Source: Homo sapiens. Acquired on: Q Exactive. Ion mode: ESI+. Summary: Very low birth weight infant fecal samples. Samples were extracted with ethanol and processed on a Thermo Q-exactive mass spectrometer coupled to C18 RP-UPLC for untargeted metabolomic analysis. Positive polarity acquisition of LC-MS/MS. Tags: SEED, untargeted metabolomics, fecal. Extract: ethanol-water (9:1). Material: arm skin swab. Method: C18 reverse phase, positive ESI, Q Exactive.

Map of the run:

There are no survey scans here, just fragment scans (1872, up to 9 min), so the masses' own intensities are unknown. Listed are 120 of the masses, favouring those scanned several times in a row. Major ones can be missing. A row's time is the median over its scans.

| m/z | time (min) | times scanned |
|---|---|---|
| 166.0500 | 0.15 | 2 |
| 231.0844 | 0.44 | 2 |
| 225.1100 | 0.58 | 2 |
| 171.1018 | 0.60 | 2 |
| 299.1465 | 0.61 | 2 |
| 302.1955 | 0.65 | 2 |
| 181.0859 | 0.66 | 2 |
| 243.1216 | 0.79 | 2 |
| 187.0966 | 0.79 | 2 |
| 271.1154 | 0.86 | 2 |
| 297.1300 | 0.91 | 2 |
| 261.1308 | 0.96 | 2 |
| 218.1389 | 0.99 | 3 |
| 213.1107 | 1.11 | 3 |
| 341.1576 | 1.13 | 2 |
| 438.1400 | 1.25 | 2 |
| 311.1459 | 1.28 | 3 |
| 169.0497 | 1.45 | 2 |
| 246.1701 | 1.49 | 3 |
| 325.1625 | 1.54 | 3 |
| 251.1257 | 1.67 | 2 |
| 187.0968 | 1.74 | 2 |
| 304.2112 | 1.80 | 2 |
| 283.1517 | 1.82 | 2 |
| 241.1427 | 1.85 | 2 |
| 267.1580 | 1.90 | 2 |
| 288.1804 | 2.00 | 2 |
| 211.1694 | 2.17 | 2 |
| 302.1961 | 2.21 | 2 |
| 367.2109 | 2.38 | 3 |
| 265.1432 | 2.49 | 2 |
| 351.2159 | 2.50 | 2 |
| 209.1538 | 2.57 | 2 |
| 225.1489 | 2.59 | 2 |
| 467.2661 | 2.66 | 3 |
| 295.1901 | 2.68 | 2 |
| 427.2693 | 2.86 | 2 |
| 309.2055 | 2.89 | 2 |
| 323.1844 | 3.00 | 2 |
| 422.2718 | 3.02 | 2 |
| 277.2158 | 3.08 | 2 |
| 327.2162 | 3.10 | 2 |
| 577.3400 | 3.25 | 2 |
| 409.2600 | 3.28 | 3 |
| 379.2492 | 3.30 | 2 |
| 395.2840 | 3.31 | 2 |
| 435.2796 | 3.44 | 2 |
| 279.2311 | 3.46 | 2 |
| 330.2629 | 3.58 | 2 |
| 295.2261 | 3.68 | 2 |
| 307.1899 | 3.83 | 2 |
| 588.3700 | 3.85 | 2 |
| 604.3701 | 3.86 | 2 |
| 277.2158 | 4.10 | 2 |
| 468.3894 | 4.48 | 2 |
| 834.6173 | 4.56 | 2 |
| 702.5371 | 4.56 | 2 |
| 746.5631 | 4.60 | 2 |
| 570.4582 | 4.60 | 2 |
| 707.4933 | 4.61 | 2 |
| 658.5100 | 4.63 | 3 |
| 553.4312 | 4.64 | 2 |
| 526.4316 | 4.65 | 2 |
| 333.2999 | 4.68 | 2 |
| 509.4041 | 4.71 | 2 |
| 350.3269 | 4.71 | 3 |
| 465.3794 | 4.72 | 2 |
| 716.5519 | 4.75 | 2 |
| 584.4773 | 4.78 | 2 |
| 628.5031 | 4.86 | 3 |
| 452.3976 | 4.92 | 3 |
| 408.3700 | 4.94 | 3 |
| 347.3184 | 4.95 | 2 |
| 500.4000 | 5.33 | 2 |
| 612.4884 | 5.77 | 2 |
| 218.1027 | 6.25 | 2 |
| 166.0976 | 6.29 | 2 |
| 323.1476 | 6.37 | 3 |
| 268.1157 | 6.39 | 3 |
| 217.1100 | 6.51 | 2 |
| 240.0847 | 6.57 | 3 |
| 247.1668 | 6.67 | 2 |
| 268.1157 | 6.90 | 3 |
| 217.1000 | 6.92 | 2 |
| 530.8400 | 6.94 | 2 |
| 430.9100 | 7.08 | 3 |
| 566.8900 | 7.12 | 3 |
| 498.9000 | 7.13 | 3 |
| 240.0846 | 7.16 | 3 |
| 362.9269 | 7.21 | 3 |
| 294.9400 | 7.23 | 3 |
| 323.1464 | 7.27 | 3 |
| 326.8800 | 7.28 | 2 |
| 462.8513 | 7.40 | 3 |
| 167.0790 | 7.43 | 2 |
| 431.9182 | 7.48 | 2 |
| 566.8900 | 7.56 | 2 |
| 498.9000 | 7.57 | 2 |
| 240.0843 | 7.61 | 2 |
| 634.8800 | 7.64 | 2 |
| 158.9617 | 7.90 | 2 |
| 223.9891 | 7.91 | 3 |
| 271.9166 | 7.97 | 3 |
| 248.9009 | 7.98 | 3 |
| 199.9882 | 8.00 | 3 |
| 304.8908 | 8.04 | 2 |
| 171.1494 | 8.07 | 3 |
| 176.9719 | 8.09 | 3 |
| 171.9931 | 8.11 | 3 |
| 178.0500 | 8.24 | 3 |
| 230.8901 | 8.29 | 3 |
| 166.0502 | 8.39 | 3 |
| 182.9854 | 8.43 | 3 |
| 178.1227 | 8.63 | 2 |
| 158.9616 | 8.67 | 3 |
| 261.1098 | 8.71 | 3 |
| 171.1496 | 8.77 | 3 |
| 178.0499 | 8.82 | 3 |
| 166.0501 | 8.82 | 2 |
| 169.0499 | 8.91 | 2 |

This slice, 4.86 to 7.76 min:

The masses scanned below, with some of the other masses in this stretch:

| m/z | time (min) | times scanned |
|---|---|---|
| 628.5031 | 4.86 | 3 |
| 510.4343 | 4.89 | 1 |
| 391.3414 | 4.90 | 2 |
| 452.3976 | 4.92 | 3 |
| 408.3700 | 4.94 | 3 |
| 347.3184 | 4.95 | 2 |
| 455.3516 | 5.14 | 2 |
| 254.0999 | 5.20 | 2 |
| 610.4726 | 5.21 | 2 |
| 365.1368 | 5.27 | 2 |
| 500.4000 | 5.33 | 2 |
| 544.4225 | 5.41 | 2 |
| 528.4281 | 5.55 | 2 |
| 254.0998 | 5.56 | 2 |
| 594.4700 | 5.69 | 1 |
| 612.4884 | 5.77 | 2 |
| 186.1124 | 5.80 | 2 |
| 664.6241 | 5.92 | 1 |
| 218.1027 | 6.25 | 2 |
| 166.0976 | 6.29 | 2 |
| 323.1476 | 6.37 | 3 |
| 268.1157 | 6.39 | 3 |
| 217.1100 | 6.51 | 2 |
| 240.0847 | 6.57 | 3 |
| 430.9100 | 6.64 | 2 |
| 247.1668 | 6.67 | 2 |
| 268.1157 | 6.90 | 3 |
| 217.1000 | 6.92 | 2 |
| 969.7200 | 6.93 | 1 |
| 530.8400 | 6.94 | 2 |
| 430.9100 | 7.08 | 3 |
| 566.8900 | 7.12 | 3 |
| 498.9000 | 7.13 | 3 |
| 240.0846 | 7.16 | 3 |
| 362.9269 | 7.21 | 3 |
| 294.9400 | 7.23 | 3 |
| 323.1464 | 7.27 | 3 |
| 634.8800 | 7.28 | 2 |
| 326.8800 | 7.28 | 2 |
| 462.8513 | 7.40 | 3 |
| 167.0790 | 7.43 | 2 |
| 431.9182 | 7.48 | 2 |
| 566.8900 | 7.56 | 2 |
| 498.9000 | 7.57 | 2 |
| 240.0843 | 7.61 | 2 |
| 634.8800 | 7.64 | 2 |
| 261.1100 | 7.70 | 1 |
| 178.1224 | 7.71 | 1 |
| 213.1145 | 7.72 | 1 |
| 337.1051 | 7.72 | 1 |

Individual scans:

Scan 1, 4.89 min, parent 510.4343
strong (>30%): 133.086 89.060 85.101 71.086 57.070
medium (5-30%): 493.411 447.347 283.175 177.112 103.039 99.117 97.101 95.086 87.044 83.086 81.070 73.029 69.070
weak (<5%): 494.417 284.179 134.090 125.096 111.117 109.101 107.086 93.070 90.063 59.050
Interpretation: Tentatively CCCCCCCCCCCCCCCOCCOCCOCCOCCOCCOCCO or a related isomer (C27H56O7, [M+NH4]+). A better scan would help confirm this.
Possible structures for C27H56O7 [M+NH4]+ (probability):
  CCCCCCCCCCCCCCCOCCOCCOCCOCCOCCOCCO, p=32%
  CCCCCCCCCCCCOCCOCCOCCOCCOCCOCCOC(C)C, p=5%
  other, p=63%
Annotated peaks:
  57.070 C4H9+
  69.070 C5H9+
  71.086 C5H11+
  73.029 C3H5O2+
  81.070 C6H9+
  83.086 C6H11+
  85.101 C6H13+
  87.044 C4H7O2+
  95.086 C7H11+
  97.101 C7H13+
  99.117 C7H15+
  103.039 C4H7O3+
  107.086 C8H11+
  109.101 C8H13+
  283.175 C12H27O7+
  493.411 C27H57O7+ (NH3 lost)

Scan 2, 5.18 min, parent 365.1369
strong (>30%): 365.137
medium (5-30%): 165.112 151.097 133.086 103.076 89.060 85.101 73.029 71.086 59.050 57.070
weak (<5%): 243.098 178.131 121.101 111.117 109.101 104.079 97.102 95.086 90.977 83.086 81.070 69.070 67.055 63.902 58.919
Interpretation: Formula candidates: C22H21O5+, score 0.26; C15H26O8P+, score 0.24. By mass alone: 111.117 C8H15+, 97.102 C7H13+, 95.086 C7H11+, 89.060 C4H9O2+, 85.101 C6H13+, 83.086 C6H11+, 81.070 C6H9+, 73.029 C3H5O2+, 71.086 C5H11+, 69.070 C5H9+, 67.055 C5H7+, 59.050 C3H7O+, 57.070 C4H9+. Possible markers: 89.060 (polyethylene glycol unit).

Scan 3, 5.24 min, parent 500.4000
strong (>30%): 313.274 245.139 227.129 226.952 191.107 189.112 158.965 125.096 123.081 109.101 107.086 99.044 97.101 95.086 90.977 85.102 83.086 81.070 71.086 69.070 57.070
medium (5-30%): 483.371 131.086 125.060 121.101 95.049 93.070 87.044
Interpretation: By mass alone: 131.086 C10H11+, 109.101 C8H13+, 107.086 C8H11+, 97.101 C7H13+, 95.086 C7H11+, 93.070 C7H9+, 87.044 C4H7O2+, 85.102 C6H13+, 83.086 C6H11+, 81.070 C6H9+, 71.086 C5H11+, 69.070 C5H9+, 57.070 C4H9+.

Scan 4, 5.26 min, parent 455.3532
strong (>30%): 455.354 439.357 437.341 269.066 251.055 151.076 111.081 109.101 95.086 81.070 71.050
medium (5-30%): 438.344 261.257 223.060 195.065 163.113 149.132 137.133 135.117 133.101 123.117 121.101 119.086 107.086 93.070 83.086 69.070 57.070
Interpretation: Ion formula probably C30H47O3+.
Annotated peaks:
  57.070 C4H9+
  69.070 C5H9+
  71.050 C4H7O+
  81.070 C6H9+
  83.086 C6H11+
  93.070 C7H9+
  95.086 C7H11+
  107.086 C8H11+
  109.101 C8H13+
  111.081 C7H11O+
  119.086 C9H11+
  123.117 C9H15+
  133.101 C10H13+
  135.117 C10H15+
  137.133 C10H17+
  149.132 C11H17+
  151.076 C9H11O2+
  163.113 C11H15O+
  261.257 C19H33+
  437.341 C30H45O2+ (H2O lost)
  455.354 precursor

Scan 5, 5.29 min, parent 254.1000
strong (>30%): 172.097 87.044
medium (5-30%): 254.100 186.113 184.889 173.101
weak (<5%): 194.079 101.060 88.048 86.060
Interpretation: Tentatively 2-[acetyl(2-acetyloxyethyl)amino]ethyl acetate, CC(=O)OCCN(CCOC(C)=O)C(C)=O (C10H17NO5, [M+Na]+).
Possible structures for C10H17NO5 [M+Na]+ (probability):
  2-[acetyl(2-acetyloxyethyl)amino]ethyl acetate, CC(=O)OCCN(CCOC(C)=O)C(C)=O, p=65%
  other, p=35%
Annotated peaks:
  87.044 C4H7O2+
  101.060 C5H9O2+
  172.097 C8H14NO3+ (C2H3NaO2 lost)
  186.113 C9H16NO3+ (CHNaO2 lost)
  194.079 C8H13NNaO3+ (C2H4O2 lost)
  254.100 precursor

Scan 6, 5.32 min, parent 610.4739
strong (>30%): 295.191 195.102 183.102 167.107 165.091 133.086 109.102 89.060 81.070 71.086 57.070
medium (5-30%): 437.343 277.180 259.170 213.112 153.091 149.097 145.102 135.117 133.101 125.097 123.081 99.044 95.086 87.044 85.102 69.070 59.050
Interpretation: Ion formula probably C35H64NO7+.
Possible structures for C35H60O7 [M+NH4]+ (probability):
  CCCCCCCCCCCCC(O)C1CCC(C(O)CCCCC(=O)CC2CCCC(CC3=CC(C)OC3=O)O2)O1, p=20%
  CCCCCCCCC(O)C1CCC(C2CCC(C(O)CCCCC(=O)CCCCCCCC3=CC(C)OC3=O)O2)O1, p=5%
  other, p=75%
Annotated peaks:
  57.070 C4H9+
  59.050 C3H7O+
  69.070 C5H9+
  71.086 C5H11+
  81.070 C6H9+
  85.102 C6H13+
  87.044 C4H7O2+
  95.086 C7H11+
  99.044 C5H7O2+
  109.102 C8H13+
  133.101 C10H13+
  135.117 C10H15+
  145.102 C11H13+
  149.097 C10H13O+
  153.091 C9H13O2+
  165.091 C10H13O2+
  167.107 C10H15O2+
  183.102 C10H15O3+
  195.102 C11H15O3+
  213.112 C11H17O4+
  259.170 C17H23O2+
  277.180 C17H25O3+
  295.191 C17H27O4+

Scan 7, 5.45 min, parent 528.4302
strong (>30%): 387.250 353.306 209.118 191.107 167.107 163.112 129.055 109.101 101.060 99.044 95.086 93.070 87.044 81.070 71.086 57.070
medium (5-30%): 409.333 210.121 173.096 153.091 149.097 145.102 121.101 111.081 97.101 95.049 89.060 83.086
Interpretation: Ion formula probably C30H58NO6+.
Annotated peaks:
  57.070 C4H9+
  71.086 C5H11+
  81.070 C6H9+
  83.086 C6H11+
  87.044 C4H7O2+
  93.070 C7H9+
  95.049 C6H7O+
  95.086 C7H11+
  97.101 C7H13+
  99.044 C5H7O2+
  101.060 C5H9O2+
  109.101 C8H13+
  111.081 C7H11O+
  129.055 C6H9O3+
  145.102 C11H13+
  149.097 C10H13O+
  153.091 C9H13O2+
  163.112 C11H15O+
  167.107 C10H15O2+
  173.096 C12H13O+
  191.107 C12H15O2+
  209.118 C12H17O3+
  353.306 C22H41O3+
  409.333 C25H45O4+

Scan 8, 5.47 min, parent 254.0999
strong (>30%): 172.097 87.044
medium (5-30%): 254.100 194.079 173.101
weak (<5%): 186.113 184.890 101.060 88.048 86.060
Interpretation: Tentatively 2-[acetyl(2-acetyloxyethyl)amino]ethyl acetate, CC(=O)OCCN(CCOC(C)=O)C(C)=O (C10H17NO5, [M+Na]+). Likely class: Carboxylic acids and derivatives.
Possible structures for C10H17NO5 [M+Na]+ (probability):
  2-[acetyl(2-acetyloxyethyl)amino]ethyl acetate, CC(=O)OCCN(CCOC(C)=O)C(C)=O, p=65%
  other, p=35%
Annotated peaks:
  87.044 C4H7O2+
  172.097 C8H14NO3+ (C2H3NaO2 lost)
  186.113 C9H16NO3+ (CHNaO2 lost)
  194.079 C8H13NNaO3+ (C2H4O2 lost)
  254.100 precursor

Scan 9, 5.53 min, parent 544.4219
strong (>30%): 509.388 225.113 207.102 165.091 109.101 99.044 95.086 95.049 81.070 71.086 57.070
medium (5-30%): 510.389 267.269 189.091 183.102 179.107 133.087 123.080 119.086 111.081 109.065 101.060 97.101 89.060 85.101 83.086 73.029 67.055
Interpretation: Ion C30H58NO7+, likely [M+NH4]+ of C30H54O7; structure open.
Annotated peaks:
  57.070 C4H9+
  67.055 C5H7+
  71.086 C5H11+
  73.029 C3H5O2+
  81.070 C6H9+
  83.086 C6H11+
  85.101 C6H13+
  95.049 C6H7O+
  95.086 C7H11+
  97.101 C7H13+
  99.044 C5H7O2+
  101.060 C5H9O2+
  109.065 C7H9O+
  109.101 C8H13+
  111.081 C7H11O+
  119.086 C9H11+
  165.091 C10H13O2+
  179.107 C11H15O2+
  183.102 C10H15O3+
  189.091 C12H13O2+
  207.102 C12H15O3+
  225.113 C12H17O4+
  267.269 C18H35O+
  509.388 C30H53O6+ (H2O + NH3 lost)

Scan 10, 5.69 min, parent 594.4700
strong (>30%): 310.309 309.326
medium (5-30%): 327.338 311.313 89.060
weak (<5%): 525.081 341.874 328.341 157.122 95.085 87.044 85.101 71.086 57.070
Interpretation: The ion is C35H64NO6+. A better scan would help confirm this.
Annotated peaks:
  71.086 C5H11+
  85.101 C6H13+
  310.309 C20H40NO+

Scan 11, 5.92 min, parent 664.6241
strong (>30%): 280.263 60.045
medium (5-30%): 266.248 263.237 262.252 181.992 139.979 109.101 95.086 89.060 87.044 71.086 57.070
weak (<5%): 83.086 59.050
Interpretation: Probably Cer 42:1;O4, C42H83NO5, as [M+H-H2O]+.
Annotated peaks:
  57.070 C4H9+
  60.045 C2H6NO+
  71.086 C5H11+
  83.086 C6H11+
  87.044 C4H7O2+
  95.086 C7H11+
  109.101 C8H13+
  262.252 C18H32N+
  263.237 C18H31O+
  266.248 C17H32NO+
  280.263 C18H34NO+

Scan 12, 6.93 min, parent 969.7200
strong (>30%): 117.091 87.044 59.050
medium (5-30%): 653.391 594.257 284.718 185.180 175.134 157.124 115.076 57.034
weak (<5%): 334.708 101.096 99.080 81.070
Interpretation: By mass alone: 157.124 C9H17O2+, 87.044 C4H7O2+, 59.050 C3H7O+, 57.034 C3H5O+.

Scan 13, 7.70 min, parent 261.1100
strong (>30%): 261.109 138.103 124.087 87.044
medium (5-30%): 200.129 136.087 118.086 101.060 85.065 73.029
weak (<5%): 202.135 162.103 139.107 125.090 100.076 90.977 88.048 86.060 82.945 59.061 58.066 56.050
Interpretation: Ion formula probably C13H18NaO4+. This ion alone may not settle the call.
Annotated peaks:
  73.029 C3H5O2+
  85.065 C5H9O+
  87.044 C4H7O2+
  101.060 C5H9O2+
  261.109 precursor

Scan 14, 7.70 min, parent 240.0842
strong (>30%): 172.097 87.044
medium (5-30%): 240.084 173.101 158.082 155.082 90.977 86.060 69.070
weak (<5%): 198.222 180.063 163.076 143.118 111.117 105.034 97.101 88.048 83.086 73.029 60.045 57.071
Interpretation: Ion formula probably C9H15NNaO5+. This ion alone may not settle the call.
Annotated peaks:
  69.070 C5H9+
  73.029 C3H5O2+
  86.060 C4H8NO+
  87.044 C4H7O2+
  158.082 C7H12NO3+ (C2H3NaO2 lost)
  172.097 C8H14NO3+ (CHNaO2 lost)
  240.084 precursor

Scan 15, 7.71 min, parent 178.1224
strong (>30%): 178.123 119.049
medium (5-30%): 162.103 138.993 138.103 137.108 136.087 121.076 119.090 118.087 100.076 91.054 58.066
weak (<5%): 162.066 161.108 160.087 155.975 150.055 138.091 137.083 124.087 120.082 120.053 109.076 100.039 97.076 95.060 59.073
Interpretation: Ion formula probably C11H16NO+.
Annotated peaks:
  58.066 C3H8N+
  91.054 C7H7+ (C4H9NO lost)
  100.076 C5H10NO+ (C6H6 lost)
  119.049 C8H7O+ (C3H9N lost)
  138.091 C8H12NO+ (C3H4 lost)
  178.123 precursor

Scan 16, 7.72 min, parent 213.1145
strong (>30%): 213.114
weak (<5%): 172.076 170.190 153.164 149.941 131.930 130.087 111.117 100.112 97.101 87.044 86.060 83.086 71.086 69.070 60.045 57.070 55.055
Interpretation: By mass alone: 111.117 C8H15+, 100.112 C6H14N+, 97.101 C7H13+, 83.086 C6H11+, 71.086 C5H11+, 69.070 C5H9+, 57.070 C4H9+, 55.055 C4H7+.

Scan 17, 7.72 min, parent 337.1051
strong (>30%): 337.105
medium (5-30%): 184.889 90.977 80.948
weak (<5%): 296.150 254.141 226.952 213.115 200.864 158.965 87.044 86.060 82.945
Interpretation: The ion is C18H18NaO5+. This ion alone may not settle the call.

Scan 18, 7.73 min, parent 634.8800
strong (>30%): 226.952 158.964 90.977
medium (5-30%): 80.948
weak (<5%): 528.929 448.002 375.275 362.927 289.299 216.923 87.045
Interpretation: Likely salt cluster ion.

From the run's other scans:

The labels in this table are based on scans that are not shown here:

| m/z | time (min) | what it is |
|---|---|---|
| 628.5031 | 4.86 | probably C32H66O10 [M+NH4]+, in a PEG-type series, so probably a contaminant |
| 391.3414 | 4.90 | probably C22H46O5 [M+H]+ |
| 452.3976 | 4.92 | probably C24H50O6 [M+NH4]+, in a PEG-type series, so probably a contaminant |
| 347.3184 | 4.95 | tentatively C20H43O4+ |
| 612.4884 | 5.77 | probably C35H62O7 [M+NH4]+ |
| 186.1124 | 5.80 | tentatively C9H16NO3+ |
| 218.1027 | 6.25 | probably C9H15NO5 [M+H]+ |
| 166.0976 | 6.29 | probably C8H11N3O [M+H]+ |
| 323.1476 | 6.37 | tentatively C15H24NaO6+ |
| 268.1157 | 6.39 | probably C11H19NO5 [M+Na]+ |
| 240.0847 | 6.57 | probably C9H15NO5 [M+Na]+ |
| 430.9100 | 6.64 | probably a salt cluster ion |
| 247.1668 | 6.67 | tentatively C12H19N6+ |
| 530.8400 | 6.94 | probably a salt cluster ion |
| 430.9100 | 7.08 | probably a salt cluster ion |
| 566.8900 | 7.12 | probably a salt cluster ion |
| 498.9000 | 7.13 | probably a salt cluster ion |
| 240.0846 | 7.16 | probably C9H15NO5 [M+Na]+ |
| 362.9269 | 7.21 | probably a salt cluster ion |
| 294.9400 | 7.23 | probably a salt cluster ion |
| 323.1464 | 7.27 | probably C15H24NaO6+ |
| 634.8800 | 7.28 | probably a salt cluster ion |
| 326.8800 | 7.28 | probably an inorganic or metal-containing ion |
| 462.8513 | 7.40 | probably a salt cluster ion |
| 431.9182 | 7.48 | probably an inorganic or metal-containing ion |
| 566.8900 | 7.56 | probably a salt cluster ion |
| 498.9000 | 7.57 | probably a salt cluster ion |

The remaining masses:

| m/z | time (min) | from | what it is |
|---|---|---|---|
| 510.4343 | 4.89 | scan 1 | tentatively CCCCCCCCCCCCCCCOCCOCCOCCOCCOCCOCCO or an isomer, C27H56O7 [M+NH4]+, usually a lab contaminant |
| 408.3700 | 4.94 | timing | probably [M+NH4]+ of the molecule that gives 391.3414 (C22H46O5) |
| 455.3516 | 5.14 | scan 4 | tentatively C30H47O3+ |
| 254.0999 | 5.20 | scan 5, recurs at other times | tentatively 2-[acetyl(2-acetyloxyethyl)amino]ethyl acetate, C10H17NO5 [M+Na]+, usually a lab contaminant (perhaps background, or a peak's tail) |
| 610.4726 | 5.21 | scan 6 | tentatively C35H64NO7+ |
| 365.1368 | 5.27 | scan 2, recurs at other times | unknown (perhaps background, or a peak's tail) |
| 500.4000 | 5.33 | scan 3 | unknown |
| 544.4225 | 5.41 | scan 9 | probably C30H54O7 [M+NH4]+ |
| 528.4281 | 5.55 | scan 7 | tentatively C30H58NO6+ |
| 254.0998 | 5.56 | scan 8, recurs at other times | tentatively 2-[acetyl(2-acetyloxyethyl)amino]ethyl acetate, C10H17NO5 [M+Na]+, usually a lab contaminant (perhaps background, or a peak's tail) |
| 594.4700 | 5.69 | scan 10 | probably C35H64NO6+ |
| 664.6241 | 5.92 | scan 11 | likely Cer 42:1;O4, C42H83NO5 [M+H-H2O]+ |
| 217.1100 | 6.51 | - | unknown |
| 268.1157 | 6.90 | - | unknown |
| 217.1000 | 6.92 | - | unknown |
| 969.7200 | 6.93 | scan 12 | unknown |
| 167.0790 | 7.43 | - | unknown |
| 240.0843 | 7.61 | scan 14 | tentatively C9H15NNaO5+ |
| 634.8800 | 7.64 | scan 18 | probably a salt cluster ion |
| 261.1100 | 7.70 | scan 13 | tentatively C13H18NaO4+ |
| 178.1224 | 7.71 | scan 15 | tentatively C11H16NO+ |
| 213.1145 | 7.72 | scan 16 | unknown |
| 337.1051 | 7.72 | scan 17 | probably C18H18NaO5+ |

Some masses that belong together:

- At 4.90 min, 2 masses probably come from one molecule, C22H46O5: 391.3414 [M+H]+ and 408.3700 [M+NH4]+.